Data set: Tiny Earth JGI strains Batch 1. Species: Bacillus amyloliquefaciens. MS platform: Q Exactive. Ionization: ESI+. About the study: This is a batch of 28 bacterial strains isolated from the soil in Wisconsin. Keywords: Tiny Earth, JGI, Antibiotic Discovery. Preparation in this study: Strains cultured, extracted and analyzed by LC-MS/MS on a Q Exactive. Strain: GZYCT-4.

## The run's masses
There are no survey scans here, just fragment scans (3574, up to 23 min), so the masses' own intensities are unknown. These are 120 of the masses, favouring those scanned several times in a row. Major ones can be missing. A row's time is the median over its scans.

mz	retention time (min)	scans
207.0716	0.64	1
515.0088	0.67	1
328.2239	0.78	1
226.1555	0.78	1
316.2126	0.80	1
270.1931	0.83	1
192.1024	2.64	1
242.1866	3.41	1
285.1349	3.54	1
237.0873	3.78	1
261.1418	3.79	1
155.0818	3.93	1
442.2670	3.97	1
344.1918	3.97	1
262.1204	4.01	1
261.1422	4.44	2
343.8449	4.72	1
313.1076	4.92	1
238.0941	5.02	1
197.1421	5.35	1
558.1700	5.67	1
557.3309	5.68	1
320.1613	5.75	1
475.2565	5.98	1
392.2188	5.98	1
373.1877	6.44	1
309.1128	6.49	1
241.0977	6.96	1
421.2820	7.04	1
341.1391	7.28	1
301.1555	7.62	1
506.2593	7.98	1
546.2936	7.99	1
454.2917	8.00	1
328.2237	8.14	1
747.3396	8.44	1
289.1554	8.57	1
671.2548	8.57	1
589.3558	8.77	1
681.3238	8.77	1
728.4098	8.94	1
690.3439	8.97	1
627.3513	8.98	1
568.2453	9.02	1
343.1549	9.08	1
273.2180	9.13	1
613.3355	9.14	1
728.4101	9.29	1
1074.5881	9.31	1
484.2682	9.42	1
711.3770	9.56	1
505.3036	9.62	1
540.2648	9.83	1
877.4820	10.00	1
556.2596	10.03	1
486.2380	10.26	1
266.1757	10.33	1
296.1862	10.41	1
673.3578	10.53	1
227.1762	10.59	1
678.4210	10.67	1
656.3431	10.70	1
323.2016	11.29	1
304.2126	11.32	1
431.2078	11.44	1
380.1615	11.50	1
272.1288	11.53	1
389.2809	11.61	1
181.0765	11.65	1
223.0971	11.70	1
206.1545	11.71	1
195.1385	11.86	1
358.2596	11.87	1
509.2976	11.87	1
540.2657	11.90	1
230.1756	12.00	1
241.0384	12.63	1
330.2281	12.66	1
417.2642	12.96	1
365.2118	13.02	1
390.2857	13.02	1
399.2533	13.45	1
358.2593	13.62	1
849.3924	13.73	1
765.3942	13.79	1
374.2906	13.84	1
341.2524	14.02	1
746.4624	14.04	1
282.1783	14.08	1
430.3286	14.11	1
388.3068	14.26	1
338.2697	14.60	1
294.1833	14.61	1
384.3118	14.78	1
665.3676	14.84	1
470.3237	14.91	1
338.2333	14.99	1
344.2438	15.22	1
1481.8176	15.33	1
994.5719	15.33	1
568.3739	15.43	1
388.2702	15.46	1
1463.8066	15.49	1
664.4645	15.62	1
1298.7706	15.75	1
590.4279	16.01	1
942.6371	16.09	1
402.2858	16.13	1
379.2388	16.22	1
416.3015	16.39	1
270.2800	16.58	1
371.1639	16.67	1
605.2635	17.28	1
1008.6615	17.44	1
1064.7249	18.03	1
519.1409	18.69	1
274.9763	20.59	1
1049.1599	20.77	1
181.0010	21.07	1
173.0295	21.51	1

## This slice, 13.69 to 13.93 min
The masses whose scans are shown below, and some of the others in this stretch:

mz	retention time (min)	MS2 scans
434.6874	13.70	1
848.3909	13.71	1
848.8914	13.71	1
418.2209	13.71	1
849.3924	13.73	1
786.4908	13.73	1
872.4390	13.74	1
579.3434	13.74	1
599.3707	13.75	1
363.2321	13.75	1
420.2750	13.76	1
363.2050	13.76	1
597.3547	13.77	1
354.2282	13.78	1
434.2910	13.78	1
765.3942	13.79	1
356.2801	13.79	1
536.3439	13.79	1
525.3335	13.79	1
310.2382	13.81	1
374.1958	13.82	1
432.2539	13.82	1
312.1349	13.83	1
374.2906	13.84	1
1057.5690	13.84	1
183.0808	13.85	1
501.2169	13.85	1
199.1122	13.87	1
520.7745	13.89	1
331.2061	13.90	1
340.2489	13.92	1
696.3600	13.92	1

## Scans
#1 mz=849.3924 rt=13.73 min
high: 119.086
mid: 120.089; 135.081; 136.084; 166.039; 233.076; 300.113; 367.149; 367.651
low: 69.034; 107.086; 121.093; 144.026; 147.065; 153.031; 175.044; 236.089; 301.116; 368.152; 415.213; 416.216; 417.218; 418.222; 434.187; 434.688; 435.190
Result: Low-mass fragments fit 135.081 C9H11O+, 119.086 C9H11+.

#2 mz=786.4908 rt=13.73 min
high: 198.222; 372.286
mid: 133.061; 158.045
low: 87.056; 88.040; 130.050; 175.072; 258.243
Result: Low-mass fragments fit 130.050 C5H8NO3+, 87.056 C3H7N2O+.

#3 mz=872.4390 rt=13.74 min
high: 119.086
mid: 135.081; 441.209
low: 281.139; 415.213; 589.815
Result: Low-mass fragments fit 135.081 C9H11O+, 119.086 C9H11+.

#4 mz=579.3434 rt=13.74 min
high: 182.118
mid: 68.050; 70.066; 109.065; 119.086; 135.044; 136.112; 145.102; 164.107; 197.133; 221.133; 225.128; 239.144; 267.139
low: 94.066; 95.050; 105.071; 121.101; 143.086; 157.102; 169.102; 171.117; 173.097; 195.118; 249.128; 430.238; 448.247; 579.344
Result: Best ion formula, uncertain: C34H47N2O6+.
Peaks:
- m/z 68.050 C4H6N+
- m/z 70.066 C4H8N+
- m/z 94.066 C6H8N+
- m/z 95.050 C6H7O+
- m/z 105.071 C8H9+
- m/z 109.065 C7H9O+
- m/z 119.086 C9H11+
- m/z 121.101 C9H13+
- m/z 135.044 C8H7O2+
- m/z 136.112 C9H14N+
- m/z 143.086 C11H11+
- m/z 145.102 C11H13+
- m/z 157.102 C12H13+
- m/z 164.107 C10H14NO+
- m/z 169.102 C13H13+
- m/z 171.117 C13H15+
- m/z 173.097 C12H13O+
- m/z 182.118 C10H16NO2+
- m/z 195.118 C15H15+
- m/z 197.133 C15H17+
- m/z 221.133 C17H17+
- m/z 225.128 C16H17O+
- m/z 239.144 C17H19O+
- m/z 249.128 C18H17O+
- m/z 267.139 C18H19O2+
- m/z 579.344 C34H47N2O6+ precursor

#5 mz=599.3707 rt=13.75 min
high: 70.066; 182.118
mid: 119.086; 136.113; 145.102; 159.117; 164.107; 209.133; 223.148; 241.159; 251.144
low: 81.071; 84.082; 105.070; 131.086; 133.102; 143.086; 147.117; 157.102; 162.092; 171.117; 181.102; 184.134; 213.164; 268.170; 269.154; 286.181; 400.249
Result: Best ion formula, uncertain: C34H51N2O7+.
Peaks:
- m/z 70.066 C4H8N+
- m/z 81.071 C6H9+
- m/z 84.082 C5H10N+
- m/z 105.070 C8H9+
- m/z 119.086 C9H11+
- m/z 136.113 C9H14N+
- m/z 143.086 C11H11+
- m/z 145.102 C11H13+
- m/z 147.117 C11H15+
- m/z 157.102 C12H13+
- m/z 159.117 C12H15+
- m/z 162.092 C10H12NO+
- m/z 164.107 C10H14NO+
- m/z 171.117 C13H15+
- m/z 182.118 C10H16NO2+
- m/z 184.134 C10H18NO2+
- m/z 209.133 C16H17+
- m/z 213.164 C16H21+
- m/z 223.148 C17H19+
- m/z 241.159 C17H21O+
- m/z 251.144 C18H19O+
- m/z 268.170 C18H22NO+
- m/z 269.154 C18H21O2+
- m/z 286.181 C18H24NO2+
- m/z 400.249 C24H34NO4+ (loss of C10H17NO3)

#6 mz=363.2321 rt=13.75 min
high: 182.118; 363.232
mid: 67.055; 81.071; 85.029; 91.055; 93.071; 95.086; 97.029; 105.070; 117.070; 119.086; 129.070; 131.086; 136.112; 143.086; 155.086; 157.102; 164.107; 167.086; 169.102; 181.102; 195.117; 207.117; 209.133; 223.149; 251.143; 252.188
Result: Best ion formula, uncertain: C25H31O2+. Another ion of the same compound would help confirm this.
Peaks:
- m/z 67.055 C5H7+
- m/z 81.071 C6H9+
- m/z 85.029 C4H5O2+
- m/z 91.055 C7H7+
- m/z 93.071 C7H9+
- m/z 95.086 C7H11+
- m/z 97.029 C5H5O2+
- m/z 105.070 C8H9+
- m/z 117.070 C9H9+
- m/z 119.086 C9H11+
- m/z 129.070 C10H9+
- m/z 131.086 C10H11+
- m/z 143.086 C11H11+
- m/z 155.086 C12H11+
- m/z 157.102 C12H13+
- m/z 167.086 C13H11+ (loss of C12H20O2)
- m/z 169.102 C13H13+ (loss of C12H18O2)
- m/z 181.102 C14H13+ (loss of C11H18O2)
- m/z 195.117 C15H15+ (loss of C10H16O2)
- m/z 207.117 C16H15+ (loss of C9H16O2)
- m/z 209.133 C16H17+ (loss of C9H14O2)
- m/z 223.149 C17H19+ (loss of C8H12O2)
- m/z 251.143 C18H19O+ (loss of C7H12O)
- m/z 252.188 C19H24+•
- m/z 363.232 C25H31O2+ precursor

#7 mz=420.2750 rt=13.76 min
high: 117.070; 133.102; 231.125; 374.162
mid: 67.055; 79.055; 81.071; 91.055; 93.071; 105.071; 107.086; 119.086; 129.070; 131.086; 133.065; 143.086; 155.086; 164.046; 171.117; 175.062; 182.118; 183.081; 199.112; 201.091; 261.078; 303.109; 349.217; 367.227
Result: [M+NH4]+ of C24H34O5; a weak lead is Macrolactin A, CC1CCCC=CC=CC(O)CC(O)CC=CC=CC(O)CC=CC=CC(=O)O1 or something close to it.
Structure candidates for C24H34O5 [M+NH4]+, most likely first:
- Macrolactin A, CC1CCCC=CC=CC(O)CC(O)CC=CC=CC(O)CC=CC=CC(=O)O1, p=0.27
- Macrolactin G, CC1CCCC=CC=CC(O)CC(O)CC=CC(O)C=CCC=CC=CC(=O)O1, p=0.05
- Macrolactin L, CC1CCCC(O)C=CC2C(O)CC(O)CC2C=CC=CCC=CC=CC(=O)O1, p=0.03
- other, p=0.65
Peaks:
- m/z 67.055 C5H7+
- m/z 79.055 C6H7+
- m/z 81.071 C6H9+
- m/z 91.055 C7H7+
- m/z 93.071 C7H9+
- m/z 105.071 C8H9+
- m/z 107.086 C8H11+
- m/z 117.070 C9H9+
- m/z 119.086 C9H11+
- m/z 129.070 C10H9+
- m/z 131.086 C10H11+
- m/z 133.065 C9H9O+
- m/z 133.102 C10H13+
- m/z 143.086 C11H11+
- m/z 155.086 C12H11+
- m/z 171.117 C13H15+
- m/z 182.118 C10H16NO2+
- m/z 183.081 C13H11O+
- m/z 199.112 C14H15O+
- m/z 201.091 C13H13O2+
- m/z 231.125 C11H19O5+ (loss of C13H19N)
- m/z 349.217 C24H29O2+

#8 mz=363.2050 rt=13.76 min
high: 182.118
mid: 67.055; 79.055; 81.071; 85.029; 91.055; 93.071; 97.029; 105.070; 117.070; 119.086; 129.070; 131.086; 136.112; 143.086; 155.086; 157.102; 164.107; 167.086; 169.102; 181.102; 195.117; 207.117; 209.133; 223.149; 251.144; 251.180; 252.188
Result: Low-mass fragments fit 169.102 C13H13+, 164.107 C10H14NO+, 157.102 C12H13+, 155.086 C12H11+, 143.086 C11H11+, 136.112 C9H14N+, 131.086 C10H11+, 129.070 C10H9+, 119.086 C9H11+, 117.070 C9H9+, 105.070 C8H9+, 97.029 C5H5O2+, 93.071 C7H9+, 91.055 C7H7+, 85.029 C4H5O2+, 81.071 C6H9+.

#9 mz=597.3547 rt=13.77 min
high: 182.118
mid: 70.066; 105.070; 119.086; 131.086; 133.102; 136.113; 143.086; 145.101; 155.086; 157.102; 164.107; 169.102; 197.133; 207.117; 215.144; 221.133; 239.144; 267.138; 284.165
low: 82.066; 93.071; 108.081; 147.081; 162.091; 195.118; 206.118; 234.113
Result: Best ion formula, uncertain: C34H49N2O7+.
Peaks:
- m/z 70.066 C4H8N+
- m/z 82.066 C5H8N+
- m/z 93.071 C7H9+
- m/z 105.070 C8H9+
- m/z 108.081 C7H10N+
- m/z 119.086 C9H11+
- m/z 131.086 C10H11+
- m/z 133.102 C10H13+
- m/z 136.113 C9H14N+
- m/z 143.086 C11H11+
- m/z 145.101 C11H13+
- m/z 147.081 C10H11O+
- m/z 155.086 C12H11+
- m/z 157.102 C12H13+
- m/z 162.091 C10H12NO+
- m/z 164.107 C10H14NO+
- m/z 169.102 C13H13+
- m/z 182.118 C10H16NO2+
- m/z 195.118 C15H15+
- m/z 197.133 C15H17+
- m/z 206.118 C12H16NO2+
- m/z 207.117 C16H15+
- m/z 215.144 C15H19O+
- m/z 221.133 C17H17+
- m/z 234.113 C13H16NO3+
- m/z 239.144 C17H19O+
- m/z 267.138 C18H19O2+
- m/z 284.165 C18H22NO2+

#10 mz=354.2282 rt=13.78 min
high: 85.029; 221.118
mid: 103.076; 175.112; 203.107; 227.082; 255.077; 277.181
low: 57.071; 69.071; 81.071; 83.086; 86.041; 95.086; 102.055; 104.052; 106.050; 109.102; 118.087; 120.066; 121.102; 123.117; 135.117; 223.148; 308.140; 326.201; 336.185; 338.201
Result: Best ion formula, uncertain: C19H32NO5+.
Peaks:
- m/z 57.071 C4H9+
- m/z 69.071 C5H9+
- m/z 81.071 C6H9+
- m/z 83.086 C6H11+
- m/z 85.029 C4H5O2+
- m/z 95.086 C7H11+
- m/z 103.076 C5H11O2+
- m/z 109.102 C8H13+
- m/z 121.102 C9H13+
- m/z 123.117 C9H15+
- m/z 135.117 C10H15+
- m/z 175.112 C12H15O+ (loss of C7H17NO4)
- m/z 221.118 C13H17O3+ (loss of C6H15NO2)
- m/z 277.181 C17H25O3+ (loss of C2H7NO2)

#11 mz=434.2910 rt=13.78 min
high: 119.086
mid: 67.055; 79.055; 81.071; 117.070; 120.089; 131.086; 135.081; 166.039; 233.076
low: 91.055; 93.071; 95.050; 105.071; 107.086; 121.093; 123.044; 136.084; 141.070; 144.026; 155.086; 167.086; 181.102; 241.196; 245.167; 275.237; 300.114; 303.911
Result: Best ion formula, uncertain: C25H40NO5+.
Structure candidates, most likely first:
- Remiprostol, COC(=O)CCC=CCCC1C(=O)CC(O)C1C=CCC(C)(O)C=CC1=CCCC1 as [M+NH4]+, p=0.17
- Korormicin, CCCCCCCCC1OC1CC=CC=CC(O)CC(=O)NC1=CC(C)(CC)OC1=O as [M+H]+, p=0.05
- other, p=0.78
Peaks:
- m/z 67.055 C5H7+
- m/z 79.055 C6H7+
- m/z 81.071 C6H9+
- m/z 91.055 C7H7+
- m/z 93.071 C7H9+
- m/z 95.050 C6H7O+
- m/z 105.071 C8H9+
- m/z 107.086 C8H11+
- m/z 117.070 C9H9+
- m/z 119.086 C9H11+
- m/z 123.044 C7H7O2+
- m/z 131.086 C10H11+
- m/z 135.081 C9H11O+
- m/z 141.070 C11H9+
- m/z 155.086 C12H11+
- m/z 167.086 C13H11+
- m/z 181.102 C14H13+
- m/z 241.196 C18H25+ (loss of C7H15NO5)
- m/z 275.237 C19H31O+ (loss of C6H9NO4)

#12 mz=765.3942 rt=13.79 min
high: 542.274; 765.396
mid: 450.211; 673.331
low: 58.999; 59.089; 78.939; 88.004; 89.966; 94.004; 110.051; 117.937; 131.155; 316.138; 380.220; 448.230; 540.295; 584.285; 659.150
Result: Likely formula C40H58N2O11 ([M+Na]+, ion C40H58N2NaO11+). Another ion of the same compound would help confirm this.
Peaks:
- m/z 380.220 C22H31NNaO3+
- m/z 450.211 C21H33NNaO8+
- m/z 540.295 C29H43NNaO7+
- m/z 542.274 C28H41NNaO8+
- m/z 584.285 C30H43NNaO9+ (loss of C10H15NO2)
- m/z 765.396 C40H58N2NaO11+ precursor

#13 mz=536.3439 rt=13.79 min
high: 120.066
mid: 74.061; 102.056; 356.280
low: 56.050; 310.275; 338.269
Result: Likely formula C26H49NO10 ([M+H]+, ion C26H50NO10+).
Peaks:
- m/z 74.061 C3H8NO+
- m/z 102.056 C4H8NO2+
- m/z 120.066 C4H10NO3+
- m/z 356.280 C20H38NO4+ (loss of C6H12O6)

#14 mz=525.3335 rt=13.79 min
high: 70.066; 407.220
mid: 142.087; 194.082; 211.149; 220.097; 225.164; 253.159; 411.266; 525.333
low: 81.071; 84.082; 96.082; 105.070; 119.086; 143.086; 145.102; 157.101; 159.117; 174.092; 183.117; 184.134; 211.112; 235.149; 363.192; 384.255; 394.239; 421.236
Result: Low-mass fragments fit 142.087 C7H12NO2+, 96.082 C6H10N+, 81.071 C6H9+.

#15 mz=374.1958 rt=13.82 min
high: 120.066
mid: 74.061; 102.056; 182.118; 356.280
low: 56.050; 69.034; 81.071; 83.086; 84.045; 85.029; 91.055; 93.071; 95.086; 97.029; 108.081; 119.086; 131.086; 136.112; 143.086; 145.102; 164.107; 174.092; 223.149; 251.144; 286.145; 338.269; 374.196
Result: Low-mass fragments fit 145.102 C11H13+, 136.112 C9H14N+, 120.066 C4H10NO3+, 119.086 C9H11+, 102.056 C4H8NO2+, 85.029 C4H5O2+.

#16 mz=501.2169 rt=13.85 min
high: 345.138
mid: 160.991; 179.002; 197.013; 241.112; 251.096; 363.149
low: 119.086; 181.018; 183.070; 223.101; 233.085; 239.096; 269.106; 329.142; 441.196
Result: Candidate ion formulas, none certain: C24H37O9S+ 0.17. Low-mass fragments fit 119.086 C9H11+.

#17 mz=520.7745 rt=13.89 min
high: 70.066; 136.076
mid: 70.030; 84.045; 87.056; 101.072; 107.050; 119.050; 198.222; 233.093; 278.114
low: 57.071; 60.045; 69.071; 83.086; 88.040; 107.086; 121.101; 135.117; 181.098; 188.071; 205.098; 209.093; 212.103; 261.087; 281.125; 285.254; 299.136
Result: Low-mass fragments fit 136.076 C8H10NO+, 135.117 C10H15+, 121.101 C9H13+, 107.050 C7H7O+, 101.072 C4H9N2O+, 87.056 C3H7N2O+, 84.045 C4H6NO+, 83.086 C6H11+.

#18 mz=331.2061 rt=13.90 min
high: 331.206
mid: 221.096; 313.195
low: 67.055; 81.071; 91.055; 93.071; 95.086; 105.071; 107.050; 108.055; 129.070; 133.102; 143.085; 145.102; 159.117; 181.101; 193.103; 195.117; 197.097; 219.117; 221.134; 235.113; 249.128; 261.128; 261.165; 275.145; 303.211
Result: Best ion formula, uncertain: C24H27O+. Another ion of the same compound would help confirm this.
Peaks:
- m/z 67.055 C5H7+
- m/z 81.071 C6H9+
- m/z 91.055 C7H7+
- m/z 93.071 C7H9+
- m/z 95.086 C7H11+
- m/z 105.071 C8H9+
- m/z 107.050 C7H7O+
- m/z 129.070 C10H9+
- m/z 133.102 C10H13+ (loss of C14H14O)
- m/z 143.085 C11H11+ (loss of C13H16O)
- m/z 145.102 C11H13+ (loss of C13H14O)
- m/z 159.117 C12H15+ (loss of C12H12O)
- m/z 181.101 C14H13+ (loss of C10H14O)
- m/z 193.103 C15H13+ (loss of C9H14O)
- m/z 195.117 C15H15+ (loss of C9H12O)
- m/z 197.097 C14H13O+ (loss of C10H14)
- m/z 219.117 C17H15+ (loss of C7H12O)
- m/z 221.096 C16H13O+ (loss of C8H14)
- m/z 221.134 C17H17+ (loss of C7H10O)
- m/z 235.113 C17H15O+ (loss of C7H12)
- m/z 249.128 C18H17O+ (loss of C6H10)
- m/z 261.128 C19H17O+ (loss of C5H10)
- m/z 261.165 C20H21+ (loss of C4H6O)
- m/z 275.145 C20H19O+ (loss of C4H8)
- m/z 303.211 C23H27+ (loss of CO)
- m/z 331.206 C24H27O+ precursor

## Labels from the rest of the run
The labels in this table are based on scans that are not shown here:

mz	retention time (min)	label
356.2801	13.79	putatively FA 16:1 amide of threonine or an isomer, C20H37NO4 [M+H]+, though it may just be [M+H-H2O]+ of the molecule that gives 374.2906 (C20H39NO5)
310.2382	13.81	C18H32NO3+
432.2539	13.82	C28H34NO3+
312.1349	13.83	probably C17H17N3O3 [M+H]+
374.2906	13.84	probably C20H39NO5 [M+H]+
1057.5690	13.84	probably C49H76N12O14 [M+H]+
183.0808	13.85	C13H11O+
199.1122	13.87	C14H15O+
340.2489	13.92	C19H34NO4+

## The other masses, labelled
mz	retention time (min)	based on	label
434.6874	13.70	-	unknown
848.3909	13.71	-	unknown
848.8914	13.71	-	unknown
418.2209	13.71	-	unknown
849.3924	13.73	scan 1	unknown
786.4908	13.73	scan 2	unknown
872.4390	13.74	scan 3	unknown
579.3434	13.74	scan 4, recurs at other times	tentatively C34H47N2O6+ (perhaps background, or a peak's tail)
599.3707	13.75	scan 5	tentatively C34H51N2O7+
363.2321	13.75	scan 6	tentatively C25H31O2+
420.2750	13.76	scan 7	tentatively Macrolactin A or an isomer, C24H34O5 [M+NH4]+
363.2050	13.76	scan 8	unknown
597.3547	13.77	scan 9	tentatively C34H49N2O7+
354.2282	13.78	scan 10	tentatively C19H32NO5+
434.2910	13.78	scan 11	tentatively C25H40NO5+
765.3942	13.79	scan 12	probably C40H58N2O11 [M+Na]+
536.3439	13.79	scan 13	probably C26H49NO10 [M+H]+
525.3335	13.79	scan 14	unknown
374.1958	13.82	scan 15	unknown
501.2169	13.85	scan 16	unknown
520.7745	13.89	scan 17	unknown
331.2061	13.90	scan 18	tentatively C24H27O+
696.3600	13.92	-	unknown